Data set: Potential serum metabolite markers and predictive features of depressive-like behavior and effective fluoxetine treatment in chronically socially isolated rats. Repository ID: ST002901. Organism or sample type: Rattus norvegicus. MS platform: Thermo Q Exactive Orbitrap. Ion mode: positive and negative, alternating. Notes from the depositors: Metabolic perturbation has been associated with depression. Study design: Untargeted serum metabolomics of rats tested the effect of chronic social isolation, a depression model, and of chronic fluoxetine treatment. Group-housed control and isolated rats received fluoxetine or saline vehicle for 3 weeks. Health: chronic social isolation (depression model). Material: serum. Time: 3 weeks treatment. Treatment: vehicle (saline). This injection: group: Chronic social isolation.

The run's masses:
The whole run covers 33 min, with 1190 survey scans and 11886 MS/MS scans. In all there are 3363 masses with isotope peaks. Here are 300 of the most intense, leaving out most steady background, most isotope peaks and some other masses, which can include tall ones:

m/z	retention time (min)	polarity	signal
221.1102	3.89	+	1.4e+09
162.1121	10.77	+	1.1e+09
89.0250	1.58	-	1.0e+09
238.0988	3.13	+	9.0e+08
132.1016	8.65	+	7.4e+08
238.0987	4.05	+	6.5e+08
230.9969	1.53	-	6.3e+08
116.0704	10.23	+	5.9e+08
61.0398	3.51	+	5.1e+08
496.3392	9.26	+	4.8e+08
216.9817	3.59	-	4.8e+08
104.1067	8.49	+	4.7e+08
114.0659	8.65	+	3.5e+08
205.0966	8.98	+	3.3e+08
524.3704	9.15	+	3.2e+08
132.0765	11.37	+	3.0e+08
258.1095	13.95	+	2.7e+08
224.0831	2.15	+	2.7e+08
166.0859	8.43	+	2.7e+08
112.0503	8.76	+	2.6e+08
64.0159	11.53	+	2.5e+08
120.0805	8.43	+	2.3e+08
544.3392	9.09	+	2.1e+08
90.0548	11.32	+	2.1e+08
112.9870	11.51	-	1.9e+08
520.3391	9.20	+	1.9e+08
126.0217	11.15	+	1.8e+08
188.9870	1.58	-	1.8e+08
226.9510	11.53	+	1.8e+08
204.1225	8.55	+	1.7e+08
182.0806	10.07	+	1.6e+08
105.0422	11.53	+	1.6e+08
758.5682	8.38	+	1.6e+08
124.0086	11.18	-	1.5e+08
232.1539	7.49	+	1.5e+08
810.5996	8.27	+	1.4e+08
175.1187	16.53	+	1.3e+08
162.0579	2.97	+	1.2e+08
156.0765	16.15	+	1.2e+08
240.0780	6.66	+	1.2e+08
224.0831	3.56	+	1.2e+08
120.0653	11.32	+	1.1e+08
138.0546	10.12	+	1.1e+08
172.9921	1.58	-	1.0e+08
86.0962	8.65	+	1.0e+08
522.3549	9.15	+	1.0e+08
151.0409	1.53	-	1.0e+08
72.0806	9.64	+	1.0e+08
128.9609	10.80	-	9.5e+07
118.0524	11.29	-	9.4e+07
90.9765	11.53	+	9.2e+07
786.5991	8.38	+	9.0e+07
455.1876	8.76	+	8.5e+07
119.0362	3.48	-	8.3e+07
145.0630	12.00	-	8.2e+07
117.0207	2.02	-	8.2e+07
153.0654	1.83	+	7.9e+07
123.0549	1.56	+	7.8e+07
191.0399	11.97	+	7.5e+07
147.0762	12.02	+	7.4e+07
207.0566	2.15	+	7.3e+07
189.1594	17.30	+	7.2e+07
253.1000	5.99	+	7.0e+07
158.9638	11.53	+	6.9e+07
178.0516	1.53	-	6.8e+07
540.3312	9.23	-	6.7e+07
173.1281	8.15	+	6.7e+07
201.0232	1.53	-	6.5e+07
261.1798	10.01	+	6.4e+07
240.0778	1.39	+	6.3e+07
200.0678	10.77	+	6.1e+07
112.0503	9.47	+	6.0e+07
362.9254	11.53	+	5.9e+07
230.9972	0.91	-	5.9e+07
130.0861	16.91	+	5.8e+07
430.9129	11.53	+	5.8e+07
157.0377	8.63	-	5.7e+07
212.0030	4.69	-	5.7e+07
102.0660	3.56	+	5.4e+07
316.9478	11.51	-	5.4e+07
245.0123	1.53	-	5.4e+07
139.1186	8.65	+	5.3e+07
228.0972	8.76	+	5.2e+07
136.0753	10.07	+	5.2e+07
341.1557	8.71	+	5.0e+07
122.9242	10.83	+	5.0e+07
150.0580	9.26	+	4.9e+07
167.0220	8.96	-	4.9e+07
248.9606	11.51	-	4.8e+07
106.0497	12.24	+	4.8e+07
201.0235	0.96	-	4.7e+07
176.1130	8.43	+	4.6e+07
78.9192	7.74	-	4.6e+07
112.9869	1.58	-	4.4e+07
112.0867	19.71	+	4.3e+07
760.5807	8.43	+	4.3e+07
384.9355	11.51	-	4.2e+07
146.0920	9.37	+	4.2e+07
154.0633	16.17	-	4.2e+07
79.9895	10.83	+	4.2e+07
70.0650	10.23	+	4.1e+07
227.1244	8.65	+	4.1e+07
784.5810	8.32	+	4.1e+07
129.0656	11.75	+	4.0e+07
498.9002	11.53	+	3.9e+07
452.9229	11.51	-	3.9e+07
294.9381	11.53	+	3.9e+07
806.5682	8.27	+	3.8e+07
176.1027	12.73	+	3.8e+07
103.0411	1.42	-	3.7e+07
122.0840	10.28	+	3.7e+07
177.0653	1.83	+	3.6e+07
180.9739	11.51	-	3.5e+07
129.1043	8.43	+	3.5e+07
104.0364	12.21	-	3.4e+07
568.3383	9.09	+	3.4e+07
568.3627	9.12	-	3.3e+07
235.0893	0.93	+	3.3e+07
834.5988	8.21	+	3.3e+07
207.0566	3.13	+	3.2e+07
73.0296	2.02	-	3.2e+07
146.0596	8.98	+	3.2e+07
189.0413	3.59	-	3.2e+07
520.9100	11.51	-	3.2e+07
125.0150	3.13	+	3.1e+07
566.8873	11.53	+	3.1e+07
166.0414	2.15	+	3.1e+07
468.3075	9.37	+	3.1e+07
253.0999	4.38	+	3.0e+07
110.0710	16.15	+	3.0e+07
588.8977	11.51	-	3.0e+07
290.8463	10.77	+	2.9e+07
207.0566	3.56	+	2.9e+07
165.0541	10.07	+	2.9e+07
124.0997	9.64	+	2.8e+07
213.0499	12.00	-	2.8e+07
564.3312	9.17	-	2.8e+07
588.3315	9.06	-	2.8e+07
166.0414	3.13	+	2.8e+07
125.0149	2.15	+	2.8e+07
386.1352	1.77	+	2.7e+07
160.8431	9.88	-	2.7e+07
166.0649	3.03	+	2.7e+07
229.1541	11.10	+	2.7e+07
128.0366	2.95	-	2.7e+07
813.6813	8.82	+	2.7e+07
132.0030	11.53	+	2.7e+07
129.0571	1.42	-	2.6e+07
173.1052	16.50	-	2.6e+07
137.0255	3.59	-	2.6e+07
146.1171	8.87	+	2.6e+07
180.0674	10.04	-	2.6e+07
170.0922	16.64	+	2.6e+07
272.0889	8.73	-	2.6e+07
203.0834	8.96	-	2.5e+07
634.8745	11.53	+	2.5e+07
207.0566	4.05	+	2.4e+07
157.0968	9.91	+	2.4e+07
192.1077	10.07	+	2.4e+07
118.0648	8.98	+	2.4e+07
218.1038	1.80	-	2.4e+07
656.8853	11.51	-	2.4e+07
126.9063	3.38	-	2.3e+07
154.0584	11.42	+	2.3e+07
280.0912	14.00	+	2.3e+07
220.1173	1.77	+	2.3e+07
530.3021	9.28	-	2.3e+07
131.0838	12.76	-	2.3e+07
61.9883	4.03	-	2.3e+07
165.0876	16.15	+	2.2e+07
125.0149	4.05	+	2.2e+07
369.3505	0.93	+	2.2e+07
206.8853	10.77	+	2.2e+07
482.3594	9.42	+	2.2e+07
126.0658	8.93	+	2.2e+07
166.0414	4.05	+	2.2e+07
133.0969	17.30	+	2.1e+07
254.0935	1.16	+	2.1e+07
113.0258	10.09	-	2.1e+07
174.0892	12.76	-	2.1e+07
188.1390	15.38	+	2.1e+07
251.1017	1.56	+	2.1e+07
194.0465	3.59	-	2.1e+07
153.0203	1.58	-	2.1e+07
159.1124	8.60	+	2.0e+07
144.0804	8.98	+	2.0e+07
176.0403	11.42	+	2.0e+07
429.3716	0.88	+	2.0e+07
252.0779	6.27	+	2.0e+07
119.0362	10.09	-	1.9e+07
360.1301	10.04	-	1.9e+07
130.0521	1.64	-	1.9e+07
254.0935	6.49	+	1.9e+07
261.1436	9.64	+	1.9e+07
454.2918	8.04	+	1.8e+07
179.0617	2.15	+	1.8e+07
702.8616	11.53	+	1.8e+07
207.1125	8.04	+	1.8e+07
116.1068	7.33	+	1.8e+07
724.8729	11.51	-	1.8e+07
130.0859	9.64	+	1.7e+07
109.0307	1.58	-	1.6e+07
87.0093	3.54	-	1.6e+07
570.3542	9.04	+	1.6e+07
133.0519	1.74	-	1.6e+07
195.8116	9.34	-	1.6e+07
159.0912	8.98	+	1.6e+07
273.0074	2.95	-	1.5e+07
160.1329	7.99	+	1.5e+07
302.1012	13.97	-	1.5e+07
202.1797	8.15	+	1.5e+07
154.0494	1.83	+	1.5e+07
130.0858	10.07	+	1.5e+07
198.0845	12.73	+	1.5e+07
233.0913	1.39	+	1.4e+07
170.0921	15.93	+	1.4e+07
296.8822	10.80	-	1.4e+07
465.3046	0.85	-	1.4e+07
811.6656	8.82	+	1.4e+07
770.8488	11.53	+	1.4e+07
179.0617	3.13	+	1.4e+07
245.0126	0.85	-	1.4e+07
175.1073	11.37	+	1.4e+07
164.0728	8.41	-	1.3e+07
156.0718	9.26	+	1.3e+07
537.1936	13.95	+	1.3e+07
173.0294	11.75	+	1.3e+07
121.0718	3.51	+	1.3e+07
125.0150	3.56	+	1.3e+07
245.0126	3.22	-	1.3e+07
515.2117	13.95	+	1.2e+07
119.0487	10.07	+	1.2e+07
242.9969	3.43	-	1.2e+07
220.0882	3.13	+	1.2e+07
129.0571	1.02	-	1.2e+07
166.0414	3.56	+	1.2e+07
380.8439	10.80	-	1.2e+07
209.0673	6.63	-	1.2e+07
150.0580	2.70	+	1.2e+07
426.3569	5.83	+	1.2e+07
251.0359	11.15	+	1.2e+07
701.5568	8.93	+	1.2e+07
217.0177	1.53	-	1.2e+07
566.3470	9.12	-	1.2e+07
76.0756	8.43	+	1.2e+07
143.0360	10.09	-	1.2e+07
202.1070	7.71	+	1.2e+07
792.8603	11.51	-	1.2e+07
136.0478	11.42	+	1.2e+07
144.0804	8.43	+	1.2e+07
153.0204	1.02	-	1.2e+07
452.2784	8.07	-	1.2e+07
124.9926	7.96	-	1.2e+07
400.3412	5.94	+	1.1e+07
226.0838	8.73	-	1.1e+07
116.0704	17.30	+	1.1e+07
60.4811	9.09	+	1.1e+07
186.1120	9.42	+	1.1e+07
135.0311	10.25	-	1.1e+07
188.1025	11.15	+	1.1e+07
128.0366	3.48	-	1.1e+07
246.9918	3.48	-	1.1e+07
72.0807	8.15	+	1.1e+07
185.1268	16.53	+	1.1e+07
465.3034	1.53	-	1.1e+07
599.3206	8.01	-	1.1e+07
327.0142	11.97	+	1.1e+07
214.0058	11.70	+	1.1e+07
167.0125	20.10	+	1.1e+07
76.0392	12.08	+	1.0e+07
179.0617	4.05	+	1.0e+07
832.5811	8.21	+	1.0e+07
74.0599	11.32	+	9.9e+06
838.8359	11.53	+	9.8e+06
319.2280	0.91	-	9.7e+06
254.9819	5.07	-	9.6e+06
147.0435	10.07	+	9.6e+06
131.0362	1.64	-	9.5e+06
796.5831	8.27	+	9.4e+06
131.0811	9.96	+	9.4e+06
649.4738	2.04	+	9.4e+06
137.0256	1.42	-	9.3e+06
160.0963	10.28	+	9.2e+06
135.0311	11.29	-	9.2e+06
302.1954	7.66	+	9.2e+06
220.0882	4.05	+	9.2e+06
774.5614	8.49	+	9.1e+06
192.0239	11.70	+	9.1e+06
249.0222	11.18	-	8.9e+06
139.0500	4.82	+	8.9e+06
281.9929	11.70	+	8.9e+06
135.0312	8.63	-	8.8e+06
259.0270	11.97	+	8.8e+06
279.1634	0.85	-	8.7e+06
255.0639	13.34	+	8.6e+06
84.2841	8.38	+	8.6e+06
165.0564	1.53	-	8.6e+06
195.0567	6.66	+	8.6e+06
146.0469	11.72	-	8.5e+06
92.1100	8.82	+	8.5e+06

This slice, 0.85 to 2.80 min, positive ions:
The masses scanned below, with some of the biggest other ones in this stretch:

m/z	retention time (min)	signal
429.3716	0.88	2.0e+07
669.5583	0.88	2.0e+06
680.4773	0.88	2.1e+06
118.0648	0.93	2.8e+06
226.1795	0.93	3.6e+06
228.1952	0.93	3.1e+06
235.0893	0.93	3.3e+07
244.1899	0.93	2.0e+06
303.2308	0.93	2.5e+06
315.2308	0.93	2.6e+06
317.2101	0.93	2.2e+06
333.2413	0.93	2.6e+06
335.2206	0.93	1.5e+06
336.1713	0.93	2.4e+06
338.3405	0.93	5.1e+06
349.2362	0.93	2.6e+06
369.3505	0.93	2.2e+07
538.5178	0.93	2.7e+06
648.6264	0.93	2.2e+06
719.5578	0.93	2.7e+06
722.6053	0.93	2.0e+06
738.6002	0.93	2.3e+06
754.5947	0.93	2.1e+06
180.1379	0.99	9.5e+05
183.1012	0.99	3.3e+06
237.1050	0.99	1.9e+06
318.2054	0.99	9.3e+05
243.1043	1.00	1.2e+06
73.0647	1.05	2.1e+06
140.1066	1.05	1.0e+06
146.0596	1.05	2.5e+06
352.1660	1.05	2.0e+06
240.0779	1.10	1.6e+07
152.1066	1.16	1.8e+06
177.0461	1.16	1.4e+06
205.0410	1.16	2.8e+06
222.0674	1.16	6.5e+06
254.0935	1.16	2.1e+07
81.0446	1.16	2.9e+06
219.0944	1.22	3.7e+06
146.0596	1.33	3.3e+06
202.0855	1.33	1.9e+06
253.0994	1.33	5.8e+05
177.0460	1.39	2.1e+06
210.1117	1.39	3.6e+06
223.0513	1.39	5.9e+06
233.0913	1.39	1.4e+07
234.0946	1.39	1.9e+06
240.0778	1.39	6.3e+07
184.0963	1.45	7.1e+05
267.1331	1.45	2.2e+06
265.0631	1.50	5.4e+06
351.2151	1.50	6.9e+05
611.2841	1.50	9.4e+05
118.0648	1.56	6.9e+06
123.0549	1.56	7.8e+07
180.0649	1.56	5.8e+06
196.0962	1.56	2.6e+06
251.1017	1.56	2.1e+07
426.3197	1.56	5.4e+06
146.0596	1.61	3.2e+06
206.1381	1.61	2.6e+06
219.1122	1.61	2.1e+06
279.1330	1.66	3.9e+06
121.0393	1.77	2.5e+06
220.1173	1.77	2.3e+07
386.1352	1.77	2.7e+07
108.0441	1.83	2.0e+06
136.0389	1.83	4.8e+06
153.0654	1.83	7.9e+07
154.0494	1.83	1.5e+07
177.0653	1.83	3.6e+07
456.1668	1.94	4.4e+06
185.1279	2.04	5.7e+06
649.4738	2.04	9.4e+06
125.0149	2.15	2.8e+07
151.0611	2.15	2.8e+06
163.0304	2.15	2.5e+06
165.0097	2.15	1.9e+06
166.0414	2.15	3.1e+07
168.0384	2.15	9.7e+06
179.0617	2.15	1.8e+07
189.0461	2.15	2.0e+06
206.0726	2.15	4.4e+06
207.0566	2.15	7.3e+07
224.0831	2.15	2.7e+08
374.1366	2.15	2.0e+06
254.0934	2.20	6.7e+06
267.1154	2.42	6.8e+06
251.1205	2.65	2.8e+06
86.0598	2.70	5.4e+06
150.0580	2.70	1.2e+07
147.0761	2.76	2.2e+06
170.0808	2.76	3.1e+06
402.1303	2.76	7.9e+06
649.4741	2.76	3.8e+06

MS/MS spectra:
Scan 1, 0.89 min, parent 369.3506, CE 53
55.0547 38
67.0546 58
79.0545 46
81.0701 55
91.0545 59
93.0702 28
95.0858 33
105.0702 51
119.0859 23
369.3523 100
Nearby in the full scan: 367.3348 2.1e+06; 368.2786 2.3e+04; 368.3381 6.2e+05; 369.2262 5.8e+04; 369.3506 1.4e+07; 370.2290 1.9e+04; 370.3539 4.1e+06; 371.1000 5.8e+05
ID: Composition C27H45+; not identified further.
Peak assignments: 369.3523 = precursor; 119.0859 = C9H11+; 105.0702 = C8H9+; 95.0858 = C7H11+; 93.0702 = C7H9+; 91.0545 = C7H7+; 81.0701 = C6H9+; 79.0545 = C6H7+; 67.0546 = C5H7+; 55.0547 = C4H7+

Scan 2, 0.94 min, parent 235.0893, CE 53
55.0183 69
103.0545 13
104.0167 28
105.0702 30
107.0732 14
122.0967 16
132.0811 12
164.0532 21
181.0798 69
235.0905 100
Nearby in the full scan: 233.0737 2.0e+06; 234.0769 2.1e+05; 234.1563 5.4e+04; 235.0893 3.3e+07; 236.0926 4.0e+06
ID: C12H15N2OS+; most likely C12H14N2OS as [M+H]+. No structure assigned. Likely class: Benzene and substituted derivatives.
Peak assignments: 235.0905 = precursor; 181.0798 = C9H13N2S+; 164.0532 = C9H10NS+; 132.0811 = C9H10N+; 122.0967 = C8H12N+; 107.0732 = C7H9N+•; 105.0702 = C8H9+; 104.0167 = C3H6NOS+; 103.0545 = C8H7+; 55.0183 = C3H3O+
Possible structures for C12H14N2OS [M+H]+ (probability): 2-(2,6-dimethylphenyl)imino-1,3-thiazinan-4-one, Cc1cccc(C)c1N=C1NC(=O)CCS1, p=49%; 2-(2,4-dimethylphenyl)imino-1,3-thiazinan-4-one, Cc1ccc(N=C2NC(=O)CCS2)c(C)c1, p=13%; none of these, p=38%

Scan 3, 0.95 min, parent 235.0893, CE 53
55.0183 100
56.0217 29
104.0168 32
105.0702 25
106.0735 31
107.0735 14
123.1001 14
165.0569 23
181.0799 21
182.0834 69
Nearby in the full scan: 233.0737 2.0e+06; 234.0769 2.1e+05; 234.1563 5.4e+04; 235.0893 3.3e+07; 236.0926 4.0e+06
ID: Best ion formula, uncertain: C12H15N2OS+.
Peak assignments: 181.0799 = C9H13N2S+; 107.0735 = C7H9N+•; 105.0702 = C8H9+; 104.0168 = C3H6NOS+; 55.0183 = C3H3O+
Possible structures for C12H14N2OS [M+H]+ (probability): 2-(2,6-dimethylphenyl)imino-1,3-thiazinan-4-one, Cc1cccc(C)c1N=C1NC(=O)CCS1, p=39%; 2-(2,4-dimethylphenyl)imino-1,3-thiazinan-4-one, Cc1ccc(N=C2NC(=O)CCS2)c(C)c1, p=12%; none of these, p=49%

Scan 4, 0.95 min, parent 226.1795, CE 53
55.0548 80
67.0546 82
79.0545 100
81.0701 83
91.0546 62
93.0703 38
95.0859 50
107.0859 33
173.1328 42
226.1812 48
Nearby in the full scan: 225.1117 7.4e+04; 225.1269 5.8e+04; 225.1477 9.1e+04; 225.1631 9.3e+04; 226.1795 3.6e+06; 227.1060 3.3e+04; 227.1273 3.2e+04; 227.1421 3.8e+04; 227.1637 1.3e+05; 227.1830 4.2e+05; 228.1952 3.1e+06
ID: Composition C13H24NO2+; not identified further.
Peak assignments: 226.1812 = precursor; 173.1328 = C13H17+; 107.0859 = C8H11+; 95.0859 = C7H11+; 93.0703 = C7H9+; 91.0546 = C7H7+; 81.0701 = C6H9+; 79.0545 = C6H7+; 67.0546 = C5H7+; 55.0548 = C4H7+

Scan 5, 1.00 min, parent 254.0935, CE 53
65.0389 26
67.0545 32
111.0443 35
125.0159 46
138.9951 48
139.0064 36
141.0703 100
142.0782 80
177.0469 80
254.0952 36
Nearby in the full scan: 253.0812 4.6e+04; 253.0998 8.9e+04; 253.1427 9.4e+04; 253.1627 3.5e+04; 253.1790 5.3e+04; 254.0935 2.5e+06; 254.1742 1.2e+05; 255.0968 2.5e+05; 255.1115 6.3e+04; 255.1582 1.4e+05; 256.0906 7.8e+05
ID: C13H17ClNO2+; most likely C13H16ClNO2 as [M+H]+. No structure assigned.
Peak assignments: 254.0952 = precursor; 177.0469 = C11H10Cl+; 142.0782 = C11H10+•; 141.0703 = C11H9+; 138.9951 = C7H4ClO+; 125.0159 = C7H6Cl+; 111.0443 = C6H7O2+; 67.0545 = C5H7+; 65.0389 = C5H5+
Possible structures for C13H16ClNO2 [M+H]+ (probability): Cyclohexanone, 2-(2-chlorophenyl)-6-hydroxy-2-(methylamino), CNC1(c2ccccc2Cl)CCCC(O)C1=O, p=35%; CNC1(c2ccccc2Cl)CCC(O)CC1=O, p=12%; none of these, p=53%

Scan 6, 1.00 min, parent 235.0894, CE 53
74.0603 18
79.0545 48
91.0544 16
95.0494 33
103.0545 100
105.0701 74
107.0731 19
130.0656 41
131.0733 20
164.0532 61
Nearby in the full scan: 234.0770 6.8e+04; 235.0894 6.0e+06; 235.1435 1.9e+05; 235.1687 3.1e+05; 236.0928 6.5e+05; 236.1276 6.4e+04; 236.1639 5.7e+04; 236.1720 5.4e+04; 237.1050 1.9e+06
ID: C12H15N2OS+; most likely C12H14N2OS as [M+H]+. No structure assigned. Likely class: Benzene and substituted derivatives. A better scan would help confirm this.
Peak assignments: 164.0532 = C9H10NS+; 131.0733 = C9H9N+•; 130.0656 = C9H8N+; 105.0701 = C8H9+; 103.0545 = C8H7+; 95.0494 = C6H7O+; 91.0544 = C7H7+; 79.0545 = C6H7+; 74.0603 = C3H8NO+
Possible structures for C12H14N2OS [M+H]+ (probability): 2-(2,6-dimethylphenyl)imino-1,3-thiazinan-4-one, Cc1cccc(C)c1N=C1NC(=O)CCS1, p=44%; 2-(2,4-dimethylphenyl)imino-1,3-thiazinan-4-one, Cc1ccc(N=C2NC(=O)CCS2)c(C)c1, p=12%; none of these, p=44%

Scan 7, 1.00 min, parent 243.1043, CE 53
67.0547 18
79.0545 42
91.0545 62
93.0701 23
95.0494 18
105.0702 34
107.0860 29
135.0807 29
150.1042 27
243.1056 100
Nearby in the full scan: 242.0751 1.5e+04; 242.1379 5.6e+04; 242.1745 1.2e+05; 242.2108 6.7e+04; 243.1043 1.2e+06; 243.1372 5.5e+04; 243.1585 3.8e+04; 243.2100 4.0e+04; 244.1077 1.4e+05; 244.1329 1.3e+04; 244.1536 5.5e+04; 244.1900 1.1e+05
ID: Composition C12H19O3S+; not identified further.
Peak assignments: 243.1056 = precursor; 150.1042 = C10H14O+•; 135.0807 = C9H11O+; 107.0860 = C8H11+; 105.0702 = C8H9+; 95.0494 = C6H7O+; 93.0701 = C7H9+; 91.0545 = C7H7+; 79.0545 = C6H7+; 67.0547 = C5H7+

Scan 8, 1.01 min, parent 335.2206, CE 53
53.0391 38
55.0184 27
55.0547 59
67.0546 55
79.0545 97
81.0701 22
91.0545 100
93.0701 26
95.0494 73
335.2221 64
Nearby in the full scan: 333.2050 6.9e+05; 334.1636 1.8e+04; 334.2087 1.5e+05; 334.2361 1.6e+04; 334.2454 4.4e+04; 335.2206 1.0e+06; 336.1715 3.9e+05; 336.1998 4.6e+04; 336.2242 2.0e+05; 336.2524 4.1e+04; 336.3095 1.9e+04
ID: Composition C20H31O4+; not identified further.
Peak assignments: 335.2221 = precursor; 95.0494 = C6H7O+; 93.0701 = C7H9+; 91.0545 = C7H7+; 81.0701 = C6H9+; 79.0545 = C6H7+; 67.0546 = C5H7+; 55.0547 = C4H7+; 55.0184 = C3H3O+; 53.0391 = C4H5+

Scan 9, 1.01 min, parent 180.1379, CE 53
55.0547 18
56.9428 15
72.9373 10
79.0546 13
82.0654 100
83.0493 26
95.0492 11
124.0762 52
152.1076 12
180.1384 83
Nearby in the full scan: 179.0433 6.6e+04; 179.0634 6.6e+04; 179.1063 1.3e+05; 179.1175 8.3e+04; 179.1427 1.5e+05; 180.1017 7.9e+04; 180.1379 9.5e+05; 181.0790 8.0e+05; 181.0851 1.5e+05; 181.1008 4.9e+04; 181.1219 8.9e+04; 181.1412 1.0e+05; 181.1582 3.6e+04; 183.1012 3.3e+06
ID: Composition C11H18NO+; not identified further.
Peak assignments: 180.1384 = precursor; 152.1076 = C9H14NO+; 124.0762 = C7H10NO+; 95.0492 = C6H7O+; 83.0493 = C5H7O+; 82.0654 = C5H8N+; 79.0546 = C6H7+; 55.0547 = C4H7+

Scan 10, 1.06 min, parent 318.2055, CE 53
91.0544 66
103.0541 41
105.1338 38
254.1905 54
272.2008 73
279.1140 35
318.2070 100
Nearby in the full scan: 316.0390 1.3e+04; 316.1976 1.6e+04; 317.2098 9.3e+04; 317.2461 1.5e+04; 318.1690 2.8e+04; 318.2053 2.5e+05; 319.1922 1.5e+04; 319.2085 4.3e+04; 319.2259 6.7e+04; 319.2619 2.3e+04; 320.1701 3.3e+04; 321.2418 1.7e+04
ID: Composition C19H28NO3+; not identified further.
Peak assignments: 318.2070 = precursor; 272.2008 = C18H26NO+; 254.1905 = C18H24N+; 103.0541 = C8H7+; 91.0544 = C7H7+

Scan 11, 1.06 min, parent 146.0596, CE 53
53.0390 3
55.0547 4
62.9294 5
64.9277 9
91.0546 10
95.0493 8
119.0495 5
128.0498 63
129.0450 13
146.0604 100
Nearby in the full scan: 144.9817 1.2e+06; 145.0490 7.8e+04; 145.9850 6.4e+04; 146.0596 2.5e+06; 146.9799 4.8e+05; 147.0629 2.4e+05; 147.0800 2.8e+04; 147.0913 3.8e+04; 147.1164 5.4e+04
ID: Composition C9H8NO+; not identified further. Likely class: Isoquinolines and derivatives.
Peak assignments: 146.0604 = precursor; 128.0498 = C9H6N+; 119.0495 = C8H7O+; 91.0546 = C7H7+; 53.0390 = C4H5+

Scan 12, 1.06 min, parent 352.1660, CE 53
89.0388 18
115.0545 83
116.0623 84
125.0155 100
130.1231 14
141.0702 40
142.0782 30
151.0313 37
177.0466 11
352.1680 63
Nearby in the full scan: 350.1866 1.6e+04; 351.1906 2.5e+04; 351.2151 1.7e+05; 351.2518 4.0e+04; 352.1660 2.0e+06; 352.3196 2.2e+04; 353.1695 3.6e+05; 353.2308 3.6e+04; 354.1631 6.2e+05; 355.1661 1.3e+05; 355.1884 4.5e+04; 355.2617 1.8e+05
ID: Tentative formulas, best first: C19H27ClNO3+, score 0.36.

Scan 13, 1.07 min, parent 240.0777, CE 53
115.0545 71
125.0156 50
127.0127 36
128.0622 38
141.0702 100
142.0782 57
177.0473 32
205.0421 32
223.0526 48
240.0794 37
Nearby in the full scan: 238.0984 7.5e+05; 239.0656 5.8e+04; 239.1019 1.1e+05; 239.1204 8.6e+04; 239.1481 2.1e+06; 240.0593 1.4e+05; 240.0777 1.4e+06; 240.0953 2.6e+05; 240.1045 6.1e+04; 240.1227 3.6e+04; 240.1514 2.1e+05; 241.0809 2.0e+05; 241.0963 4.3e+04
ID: Composition C12H15ClNO2+; not identified further. Likely class: Benzene and substituted derivatives.
Peak assignments: 240.0794 = precursor; 223.0526 = C12H12ClO2+; 205.0421 = C12H10ClO+; 177.0473 = C11H10Cl+; 142.0782 = C11H10+•; 141.0702 = C11H9+; 128.0622 = C10H8+•; 125.0156 = C7H6Cl+; 115.0545 = C9H7+

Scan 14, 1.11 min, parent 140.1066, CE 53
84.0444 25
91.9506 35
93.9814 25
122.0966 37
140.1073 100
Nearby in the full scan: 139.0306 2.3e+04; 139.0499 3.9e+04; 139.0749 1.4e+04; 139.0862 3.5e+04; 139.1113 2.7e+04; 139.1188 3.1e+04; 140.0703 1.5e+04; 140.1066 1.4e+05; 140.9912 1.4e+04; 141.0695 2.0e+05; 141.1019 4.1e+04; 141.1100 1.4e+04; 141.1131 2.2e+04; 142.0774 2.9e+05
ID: Composition C8H14NO+; not identified further.
Peak assignments: 140.1073 = precursor; 122.0966 = C8H12N+; 84.0444 = C4H6NO+

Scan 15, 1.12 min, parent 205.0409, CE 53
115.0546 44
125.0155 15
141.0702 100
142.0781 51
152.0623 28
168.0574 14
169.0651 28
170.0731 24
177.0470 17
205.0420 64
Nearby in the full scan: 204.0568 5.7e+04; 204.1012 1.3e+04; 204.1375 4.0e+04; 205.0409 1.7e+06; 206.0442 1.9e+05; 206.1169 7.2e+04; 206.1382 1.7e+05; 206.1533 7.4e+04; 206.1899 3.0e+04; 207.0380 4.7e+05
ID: Composition C12H10ClO+; not identified further. May be an in-source fragment.
Peak assignments: 205.0420 = precursor; 177.0470 = C11H10Cl+; 170.0731 = C12H10O+•; 169.0651 = C12H9O+; 152.0623 = C12H8+•; 142.0781 = C11H10+•; 141.0702 = C11H9+; 125.0155 = C7H6Cl+; 115.0546 = C9H7+

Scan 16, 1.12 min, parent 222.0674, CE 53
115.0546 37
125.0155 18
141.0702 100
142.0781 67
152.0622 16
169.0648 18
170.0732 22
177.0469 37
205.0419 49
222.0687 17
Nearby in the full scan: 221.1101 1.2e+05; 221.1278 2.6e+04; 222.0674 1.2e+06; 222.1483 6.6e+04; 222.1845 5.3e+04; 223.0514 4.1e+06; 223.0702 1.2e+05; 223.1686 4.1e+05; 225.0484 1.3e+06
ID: Likely Dehydronorketamine, NC1(c2ccccc2Cl)CCC=CC1=O (C12H12ClNO, [M+H]+). Likely class: Benzene and substituted derivatives.
Peak assignments: 222.0687 = precursor; 205.0419 = C12H10ClO+; 177.0469 = C11H10Cl+; 169.0648 = C9H12ClN+•; 152.0622 = C12H8+•; 142.0781 = C11H10+•; 141.0702 = C11H9+; 125.0155 = C7H6Cl+ chlorobenzyl; 115.0546 = C9H7+
Possible structures for C12H12ClNO [M+H]+ (probability): Dehydronorketamine, NC1(c2ccccc2Cl)CCC=CC1=O, p=76%; none of these, p=24%

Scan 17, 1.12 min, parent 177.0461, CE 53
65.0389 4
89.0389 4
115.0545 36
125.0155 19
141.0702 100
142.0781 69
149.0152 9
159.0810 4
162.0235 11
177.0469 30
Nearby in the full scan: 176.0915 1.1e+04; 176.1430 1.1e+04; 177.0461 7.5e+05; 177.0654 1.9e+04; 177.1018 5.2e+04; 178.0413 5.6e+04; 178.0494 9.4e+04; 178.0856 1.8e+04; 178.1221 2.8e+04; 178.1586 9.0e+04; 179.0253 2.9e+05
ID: Appears at about the same time as scan 16, which has this ion among its fragments, so it may be a piece broken off in the ion source. From this scan alone: Composition C11H10Cl+; not identified further. May be an in-source fragment.
Peak assignments: 177.0469 = precursor; 162.0235 = C10H7Cl+•; 149.0152 = C9H6Cl+; 142.0781 = C11H10+•; 141.0702 = C11H9+; 125.0155 = C7H6Cl+; 115.0545 = C9H7+; 89.0389 = C7H5+; 65.0389 = C5H5+

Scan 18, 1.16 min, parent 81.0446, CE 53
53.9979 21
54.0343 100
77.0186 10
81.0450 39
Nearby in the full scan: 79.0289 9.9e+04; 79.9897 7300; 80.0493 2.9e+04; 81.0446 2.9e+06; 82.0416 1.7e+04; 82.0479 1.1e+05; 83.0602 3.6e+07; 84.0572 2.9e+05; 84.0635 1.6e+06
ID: C4H5N2+; most likely C4H4N2 as [M+H]+. No structure assigned.
Peak assignments: 81.0450 = precursor; 54.0343 = C3H4N+
Possible structures for C4H4N2 [M+H]+ (probability): Pyrimidine, c1cncnc1, p=37%; Pyrazine, c1cnccn1, p=28%; Pyridazine, c1ccnnc1, p=11%; none of these, p=24%

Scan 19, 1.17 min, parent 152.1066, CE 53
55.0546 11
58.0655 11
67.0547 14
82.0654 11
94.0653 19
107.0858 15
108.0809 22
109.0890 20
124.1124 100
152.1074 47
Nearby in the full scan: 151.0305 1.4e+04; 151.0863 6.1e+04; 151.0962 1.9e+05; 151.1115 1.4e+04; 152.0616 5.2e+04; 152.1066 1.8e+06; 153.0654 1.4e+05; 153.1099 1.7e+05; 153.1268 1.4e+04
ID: C9H14NO+; most likely C9H13NO as [M+H]+. No structure assigned.
Peak assignments: 152.1074 = precursor; 124.1124 = C8H14N+; 108.0809 = C7H10N+; 107.0858 = C8H11+; 94.0653 = C6H8N+; 82.0654 = C5H8N+; 67.0547 = C5H7+; 58.0655 = C3H8N+; 55.0546 = C4H7+

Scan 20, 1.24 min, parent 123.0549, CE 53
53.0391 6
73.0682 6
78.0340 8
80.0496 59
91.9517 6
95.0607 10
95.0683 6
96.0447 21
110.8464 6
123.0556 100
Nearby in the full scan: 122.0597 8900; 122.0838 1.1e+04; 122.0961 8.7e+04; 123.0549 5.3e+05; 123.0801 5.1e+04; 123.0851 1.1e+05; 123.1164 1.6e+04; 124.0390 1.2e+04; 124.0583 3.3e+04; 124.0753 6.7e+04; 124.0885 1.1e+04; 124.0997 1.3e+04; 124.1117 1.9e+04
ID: Likely Nicotinamide, NC(=O)c1cccnc1 (C6H6N2O, [M+H]+). Likely class: Pyridines and derivatives.
Peak assignments: 123.0556 = precursor; 96.0447 = C5H6NO+; 95.0607 = C5H7N2+; 80.0496 = C5H6N+; 78.0340 = C5H4N+; 53.0391 = C4H5+
Possible structures for C6H6N2O [M+H]+ (probability): Nicotinamide, NC(=O)c1cccnc1, p=89%; none of these, p=11%

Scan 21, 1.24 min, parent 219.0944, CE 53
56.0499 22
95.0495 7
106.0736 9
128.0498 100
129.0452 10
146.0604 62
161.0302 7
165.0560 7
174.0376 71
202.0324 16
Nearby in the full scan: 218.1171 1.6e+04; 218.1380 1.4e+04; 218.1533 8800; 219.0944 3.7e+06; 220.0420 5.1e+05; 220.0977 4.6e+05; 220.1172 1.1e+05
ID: C12H15N2S+; most likely C12H14N2S as [M+H]+. No structure assigned. Likely class: Benzene and substituted derivatives. A better scan would help confirm this.
Peak assignments: 174.0376 = C10H8NS+; 129.0452 = C8H5N2+; 128.0498 = C9H6N+; 56.0499 = C3H6N+
Possible structures for C12H14N2S [M+H]+ (probability): C#CCNC(=S)Nc1c(C)cccc1C (in silico), p=12%; none of these, p=88%

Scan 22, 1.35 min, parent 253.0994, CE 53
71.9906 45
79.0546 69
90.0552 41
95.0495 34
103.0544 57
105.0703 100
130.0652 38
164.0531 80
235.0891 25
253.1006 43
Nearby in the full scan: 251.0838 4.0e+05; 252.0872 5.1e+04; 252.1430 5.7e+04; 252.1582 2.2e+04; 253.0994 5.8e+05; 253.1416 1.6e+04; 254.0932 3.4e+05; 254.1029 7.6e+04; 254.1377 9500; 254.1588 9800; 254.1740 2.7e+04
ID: Best ion formula, uncertain: C12H17N2O2S+.
Peak assignments: 253.1006 = precursor; 164.0531 = C9H10NS+; 130.0652 = C9H8N+; 105.0703 = C8H9+; 103.0544 = C8H7+; 95.0495 = C6H7O+; 90.0552 = C3H8NO2+; 79.0546 = C6H7+; 71.9906 = C2H2NS+

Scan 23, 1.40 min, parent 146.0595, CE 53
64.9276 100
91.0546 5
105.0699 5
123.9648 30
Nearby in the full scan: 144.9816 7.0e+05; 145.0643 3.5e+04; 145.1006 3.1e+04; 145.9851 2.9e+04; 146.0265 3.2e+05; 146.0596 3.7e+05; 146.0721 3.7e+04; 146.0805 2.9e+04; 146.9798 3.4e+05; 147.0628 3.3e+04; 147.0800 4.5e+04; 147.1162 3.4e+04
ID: Best ion formula, uncertain: C9H8NO+. A better scan would help confirm this. Some main peaks are unassigned, so the spectrum may be mixed. The spectrum may be mixed.

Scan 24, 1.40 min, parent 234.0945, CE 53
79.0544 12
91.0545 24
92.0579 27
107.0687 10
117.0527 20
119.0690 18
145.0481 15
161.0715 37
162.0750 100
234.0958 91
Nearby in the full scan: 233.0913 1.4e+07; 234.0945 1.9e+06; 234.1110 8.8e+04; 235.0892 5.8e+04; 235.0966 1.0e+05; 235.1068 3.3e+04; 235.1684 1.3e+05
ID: Composition C12H13N2O3+; not identified further. What was isolated is the M+1 isotope of that ion.

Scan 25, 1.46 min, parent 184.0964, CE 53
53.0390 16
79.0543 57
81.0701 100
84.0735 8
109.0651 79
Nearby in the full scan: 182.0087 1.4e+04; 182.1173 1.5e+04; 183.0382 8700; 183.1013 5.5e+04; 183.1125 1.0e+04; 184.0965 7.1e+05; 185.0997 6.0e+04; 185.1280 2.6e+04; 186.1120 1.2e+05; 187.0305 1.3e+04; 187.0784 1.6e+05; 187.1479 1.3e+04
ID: Composition C9H14NO3+; not identified further. Likely class: Carboxylic acids and derivatives.
Peak assignments: 109.0651 = C7H9O+; 81.0701 = C6H9+; 79.0543 = C6H7+; 53.0390 = C4H5+

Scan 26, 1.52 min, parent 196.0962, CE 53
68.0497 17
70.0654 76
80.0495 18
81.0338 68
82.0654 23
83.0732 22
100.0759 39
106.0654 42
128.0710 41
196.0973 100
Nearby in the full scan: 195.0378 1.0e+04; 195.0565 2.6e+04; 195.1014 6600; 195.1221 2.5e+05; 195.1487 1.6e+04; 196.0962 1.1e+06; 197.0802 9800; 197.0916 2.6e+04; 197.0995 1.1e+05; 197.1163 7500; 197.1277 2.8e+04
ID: C10H14NO3+; most likely C10H13NO3 as [M+H]+. No structure assigned.
Peak assignments: 196.0973 = precursor; 128.0710 = C6H10NO2+; 106.0654 = C7H8N+; 100.0759 = C5H10NO+; 82.0654 = C5H8N+; 81.0338 = C5H5O+; 80.0495 = C5H6N+; 70.0654 = C4H8N+; 68.0497 = C4H6N+

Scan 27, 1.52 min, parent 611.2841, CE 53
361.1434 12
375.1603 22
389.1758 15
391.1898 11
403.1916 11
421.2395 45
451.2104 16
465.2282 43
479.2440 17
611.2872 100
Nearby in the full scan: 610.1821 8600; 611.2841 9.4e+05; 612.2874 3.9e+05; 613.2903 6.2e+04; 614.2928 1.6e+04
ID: Precursor loses C5H8O4 to 479.2440, C6H10O4 to 465.2282.

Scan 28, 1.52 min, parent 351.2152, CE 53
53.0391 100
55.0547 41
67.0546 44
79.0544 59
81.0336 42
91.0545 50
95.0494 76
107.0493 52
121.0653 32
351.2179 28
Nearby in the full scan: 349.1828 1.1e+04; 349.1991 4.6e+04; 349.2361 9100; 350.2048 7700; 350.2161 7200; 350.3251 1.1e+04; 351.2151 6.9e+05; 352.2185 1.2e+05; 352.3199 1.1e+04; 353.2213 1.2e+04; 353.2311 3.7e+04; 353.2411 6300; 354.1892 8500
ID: Composition C20H31O5+; not identified further.
Peak assignments: 351.2179 = precursor; 121.0653 = C8H9O+; 107.0493 = C7H7O+; 95.0494 = C6H7O+; 91.0545 = C7H7+; 81.0336 = C5H5O+; 79.0544 = C6H7+; 67.0546 = C5H7+; 55.0547 = C4H7+; 53.0391 = C4H5+

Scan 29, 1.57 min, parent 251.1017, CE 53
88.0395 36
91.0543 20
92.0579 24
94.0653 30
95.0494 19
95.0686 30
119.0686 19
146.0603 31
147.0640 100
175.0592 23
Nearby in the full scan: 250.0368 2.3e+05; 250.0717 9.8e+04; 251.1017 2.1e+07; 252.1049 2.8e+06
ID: Composition C12H15N2O4+; not identified further. A better scan would help confirm this.

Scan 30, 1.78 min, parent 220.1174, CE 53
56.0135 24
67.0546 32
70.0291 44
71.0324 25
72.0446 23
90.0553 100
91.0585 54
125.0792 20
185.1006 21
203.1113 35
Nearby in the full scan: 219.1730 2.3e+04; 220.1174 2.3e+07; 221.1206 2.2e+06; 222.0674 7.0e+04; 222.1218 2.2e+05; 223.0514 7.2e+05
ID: Likely pantothenic acid, CC(C)(CO)C(O)C(=O)NCCC(=O)O (C9H17NO5, [M+H]+).
Peak assignments: 90.0553 = C3H8NO2+; 72.0446 = C3H6NO+; 70.0291 = C3H4NO+; 67.0546 = C5H7+; 56.0135 = C2H2NO+
Possible structures for C9H17NO5 [M+H]+ (probability): pantothenic acid, CC(C)(CO)C(O)C(=O)NCCC(=O)O, p=77%; 3-[(2,4-dihydroxy-4-methylpentanoyl)amino]propanoic acid, CC(C)(O)CC(O)C(=O)NCCC(=O)O, p=3%; none of these, p=20%

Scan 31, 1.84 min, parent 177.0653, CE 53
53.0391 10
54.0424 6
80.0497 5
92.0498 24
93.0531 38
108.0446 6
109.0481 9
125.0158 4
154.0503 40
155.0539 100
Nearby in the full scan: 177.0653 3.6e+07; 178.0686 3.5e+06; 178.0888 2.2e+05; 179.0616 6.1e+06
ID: Best ion formula, uncertain: C9H9N2O2+. A better scan would help confirm this. Some main peaks are unassigned, so the spectrum may be mixed.

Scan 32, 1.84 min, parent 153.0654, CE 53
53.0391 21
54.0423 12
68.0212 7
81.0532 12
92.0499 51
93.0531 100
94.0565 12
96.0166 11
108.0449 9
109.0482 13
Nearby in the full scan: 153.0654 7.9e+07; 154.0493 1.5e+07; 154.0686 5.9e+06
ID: Likely N1-Methyl-4-pyridone-3-carboxamide, Cn1ccc(=O)c(C(N)=O)c1 (C7H8N2O2, [M+H]+). Some main peaks are unassigned, so the spectrum may be mixed.

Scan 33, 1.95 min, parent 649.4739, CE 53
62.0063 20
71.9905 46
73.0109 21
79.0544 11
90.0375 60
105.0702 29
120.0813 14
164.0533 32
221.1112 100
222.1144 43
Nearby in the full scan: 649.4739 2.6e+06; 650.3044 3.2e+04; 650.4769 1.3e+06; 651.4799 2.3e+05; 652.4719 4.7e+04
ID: Not annotated.

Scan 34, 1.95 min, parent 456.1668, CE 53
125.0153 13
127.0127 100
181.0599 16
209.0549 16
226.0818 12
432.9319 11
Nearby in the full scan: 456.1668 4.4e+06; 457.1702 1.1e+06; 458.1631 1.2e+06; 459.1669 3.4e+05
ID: Unassigned.

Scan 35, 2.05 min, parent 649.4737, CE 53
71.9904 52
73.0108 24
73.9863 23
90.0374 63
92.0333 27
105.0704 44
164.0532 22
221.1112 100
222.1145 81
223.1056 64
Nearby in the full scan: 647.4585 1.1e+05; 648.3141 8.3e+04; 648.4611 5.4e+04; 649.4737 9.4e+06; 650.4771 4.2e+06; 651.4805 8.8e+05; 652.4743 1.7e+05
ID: No annotation.

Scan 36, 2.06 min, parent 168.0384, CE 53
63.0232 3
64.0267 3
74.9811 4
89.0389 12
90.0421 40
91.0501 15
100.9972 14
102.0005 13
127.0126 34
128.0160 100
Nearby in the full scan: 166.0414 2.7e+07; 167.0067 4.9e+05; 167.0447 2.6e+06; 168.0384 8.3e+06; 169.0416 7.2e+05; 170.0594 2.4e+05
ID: Composition C9H9ClN+; not identified further. What was isolated is the M+2 isotope of that ion.

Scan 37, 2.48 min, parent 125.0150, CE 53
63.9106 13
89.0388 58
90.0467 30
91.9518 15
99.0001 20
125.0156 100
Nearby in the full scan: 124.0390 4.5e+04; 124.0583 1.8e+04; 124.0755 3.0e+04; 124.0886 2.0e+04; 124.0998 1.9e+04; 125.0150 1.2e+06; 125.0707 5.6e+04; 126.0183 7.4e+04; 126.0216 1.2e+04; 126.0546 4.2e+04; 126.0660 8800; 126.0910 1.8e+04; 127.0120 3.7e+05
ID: Composition C7H6Cl+; not identified further.
Peak assignments: 125.0156 = precursor; 99.0001 = C5H4Cl+; 90.0467 = C7H6+•; 89.0388 = C7H5+

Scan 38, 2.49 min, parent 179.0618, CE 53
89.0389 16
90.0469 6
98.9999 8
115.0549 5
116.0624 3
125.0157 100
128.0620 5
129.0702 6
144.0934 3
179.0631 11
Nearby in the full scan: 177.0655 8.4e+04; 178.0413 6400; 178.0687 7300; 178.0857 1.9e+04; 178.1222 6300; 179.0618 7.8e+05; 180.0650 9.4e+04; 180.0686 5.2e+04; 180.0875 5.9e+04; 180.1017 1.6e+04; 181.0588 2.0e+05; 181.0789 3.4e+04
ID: Composition C11H12Cl+; not identified further. Likely class: Benzene and substituted derivatives.
Peak assignments: 179.0631 = precursor; 129.0702 = C10H9+; 125.0157 = C7H6Cl+; 115.0549 = C9H7+; 98.9999 = C5H4Cl+; 89.0389 = C7H5+

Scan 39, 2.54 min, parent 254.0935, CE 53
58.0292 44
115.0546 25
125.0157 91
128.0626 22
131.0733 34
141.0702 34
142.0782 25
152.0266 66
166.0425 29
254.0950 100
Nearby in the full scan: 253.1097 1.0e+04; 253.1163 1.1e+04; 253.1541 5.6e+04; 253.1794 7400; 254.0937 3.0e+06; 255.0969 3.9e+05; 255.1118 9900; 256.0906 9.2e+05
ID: C13H17ClNO2+; most likely C13H16ClNO2 as [M+H]+. No structure assigned.
Peak assignments: 254.0950 = precursor; 166.0425 = C9H9ClN+; 152.0266 = C8H7ClN+; 142.0782 = C11H10+•; 141.0702 = C11H9+; 131.0733 = C9H9N+•; 128.0626 = C10H8+•; 125.0157 = C7H6Cl+; 115.0546 = C9H7+; 58.0292 = C2H4NO+

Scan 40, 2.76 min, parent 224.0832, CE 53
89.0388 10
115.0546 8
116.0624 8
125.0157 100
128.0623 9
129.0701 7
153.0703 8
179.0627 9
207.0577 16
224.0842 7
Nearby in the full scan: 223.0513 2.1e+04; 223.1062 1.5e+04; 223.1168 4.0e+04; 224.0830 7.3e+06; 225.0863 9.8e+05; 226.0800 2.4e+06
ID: Tentative: Norketamine (C12H14ClNO, [M+H]+), NC1(c2ccccc2Cl)CCCCC1=O, or a close isomer. Compound class: Benzenoids / Benzene and substituted derivatives.
Peak assignments: 224.0842 = precursor; 207.0577 = C12H12ClO+; 179.0627 = C11H12Cl+; 129.0701 = C10H9+; 125.0157 = C7H6Cl+; 115.0546 = C9H7+

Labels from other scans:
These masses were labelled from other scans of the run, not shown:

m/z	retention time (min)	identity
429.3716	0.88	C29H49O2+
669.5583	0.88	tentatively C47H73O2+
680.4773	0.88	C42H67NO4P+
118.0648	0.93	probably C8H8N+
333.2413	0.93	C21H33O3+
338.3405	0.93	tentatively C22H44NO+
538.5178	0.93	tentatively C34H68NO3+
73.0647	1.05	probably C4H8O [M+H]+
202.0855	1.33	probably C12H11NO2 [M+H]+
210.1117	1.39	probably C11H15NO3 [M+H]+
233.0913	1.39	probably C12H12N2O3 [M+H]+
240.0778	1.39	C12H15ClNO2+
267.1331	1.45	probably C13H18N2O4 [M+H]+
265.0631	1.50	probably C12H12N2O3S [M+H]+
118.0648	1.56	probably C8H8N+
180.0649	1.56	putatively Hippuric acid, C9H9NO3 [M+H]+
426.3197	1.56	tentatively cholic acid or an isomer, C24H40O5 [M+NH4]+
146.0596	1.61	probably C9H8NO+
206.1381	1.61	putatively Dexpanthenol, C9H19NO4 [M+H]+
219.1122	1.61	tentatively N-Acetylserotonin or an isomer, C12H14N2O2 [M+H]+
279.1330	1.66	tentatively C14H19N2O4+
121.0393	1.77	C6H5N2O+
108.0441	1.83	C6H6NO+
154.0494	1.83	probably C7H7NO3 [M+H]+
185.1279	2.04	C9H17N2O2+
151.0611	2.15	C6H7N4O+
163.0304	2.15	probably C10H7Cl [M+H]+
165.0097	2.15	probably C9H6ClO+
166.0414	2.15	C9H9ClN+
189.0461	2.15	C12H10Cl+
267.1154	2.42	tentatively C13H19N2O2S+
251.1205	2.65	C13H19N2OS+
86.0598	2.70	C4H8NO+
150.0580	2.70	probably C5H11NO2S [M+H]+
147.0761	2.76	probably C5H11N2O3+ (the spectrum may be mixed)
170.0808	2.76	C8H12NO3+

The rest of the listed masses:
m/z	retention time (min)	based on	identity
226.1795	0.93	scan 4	C13H24NO2+
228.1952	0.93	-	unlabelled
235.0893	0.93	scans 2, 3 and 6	probably C12H14N2OS [M+H]+
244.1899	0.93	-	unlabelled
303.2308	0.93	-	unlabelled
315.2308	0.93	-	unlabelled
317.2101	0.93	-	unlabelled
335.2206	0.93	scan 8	C20H31O4+
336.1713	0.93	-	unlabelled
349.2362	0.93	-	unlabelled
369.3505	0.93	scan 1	C27H45+
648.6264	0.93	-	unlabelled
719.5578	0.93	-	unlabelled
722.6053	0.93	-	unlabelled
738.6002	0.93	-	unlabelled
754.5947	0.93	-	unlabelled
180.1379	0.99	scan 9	C11H18NO+
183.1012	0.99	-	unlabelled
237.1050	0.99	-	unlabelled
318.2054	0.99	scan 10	C19H28NO3+
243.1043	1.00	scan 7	C12H19O3S+
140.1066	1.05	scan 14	C8H14NO+
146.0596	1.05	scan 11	C9H8NO+
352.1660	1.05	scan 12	unlabelled
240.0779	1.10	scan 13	C12H15ClNO2+
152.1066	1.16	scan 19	probably C9H13NO [M+H]+
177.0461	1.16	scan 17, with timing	C11H10Cl+, probably an in-source fragment of the molecule that gives 222.0674 (likely Dehydronorketamine)
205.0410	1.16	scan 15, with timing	probably [M+H-NH3]+ of the molecule that gives 222.0674 (likely Dehydronorketamine)
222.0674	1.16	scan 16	likely Dehydronorketamine, C12H12ClNO [M+H]+
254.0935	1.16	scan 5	probably C13H16ClNO2 [M+H]+
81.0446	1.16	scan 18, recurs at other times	probably C4H4N2 [M+H]+ (perhaps background, or a peak's tail)
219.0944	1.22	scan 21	probably C12H14N2S [M+H]+
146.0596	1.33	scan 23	tentatively C9H8NO+ (the spectrum may be mixed)
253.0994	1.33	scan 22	tentatively C12H17N2O2S+
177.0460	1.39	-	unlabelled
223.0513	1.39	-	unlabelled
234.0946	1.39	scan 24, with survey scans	probably an isotope peak of 233.0913
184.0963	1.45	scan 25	C9H14NO3+
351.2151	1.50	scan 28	C20H31O5+
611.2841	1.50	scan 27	unlabelled
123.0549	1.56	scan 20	likely Nicotinamide, C6H6N2O [M+H]+
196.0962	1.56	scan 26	probably C10H13NO3 [M+H]+
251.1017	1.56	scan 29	probably C12H15N2O4+
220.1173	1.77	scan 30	likely pantothenic acid, C9H17NO5 [M+H]+
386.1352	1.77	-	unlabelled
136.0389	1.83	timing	probably [M+H-H2O]+ of the molecule that gives 154.0494 (C7H7NO3)
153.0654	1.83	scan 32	likely N1-Methyl-4-pyridone-3-carboxamide, C7H8N2O2 [M+H]+ (the spectrum may be mixed)
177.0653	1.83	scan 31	tentatively C9H9N2O2+ (the spectrum may be mixed)
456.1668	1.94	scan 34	unlabelled
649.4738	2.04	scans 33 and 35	unlabelled
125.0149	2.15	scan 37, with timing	C7H6Cl+, probably an in-source fragment of the molecule that gives 224.0831 (tentatively Norketamine or an isomer)
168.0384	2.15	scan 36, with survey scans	probably an isotope peak of 166.0414
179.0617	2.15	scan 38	C11H12Cl+
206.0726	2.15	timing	probably [M+H-H2O]+ of the molecule that gives 224.0831 (tentatively Norketamine or an isomer)
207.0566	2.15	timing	probably [M+H-NH3]+ of the molecule that gives 224.0831 (tentatively Norketamine or an isomer)
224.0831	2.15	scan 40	tentatively Norketamine or an isomer, C12H14ClNO [M+H]+
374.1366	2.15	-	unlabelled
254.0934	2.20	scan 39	probably C13H16ClNO2 [M+H]+
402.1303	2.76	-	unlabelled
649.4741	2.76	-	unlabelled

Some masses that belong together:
- At 1.16 min, 3 masses probably come from one molecule, likely Dehydronorketamine (C12H12ClNO): 222.0674 [M+H]+, 205.0410 [M+H-NH3]+ and 177.0461 fragment.
- At 1.83 min, 2 masses probably come from one molecule, C7H7NO3: 154.0494 [M+H]+ and 136.0389 [M+H-H2O]+.
- At 2.15 min, 4 masses probably come from one molecule, tentatively Norketamine or an isomer (C12H14ClNO): 224.0831 [M+H]+, 206.0726 [M+H-H2O]+, 207.0566 [M+H-NH3]+ and 125.0149 fragment.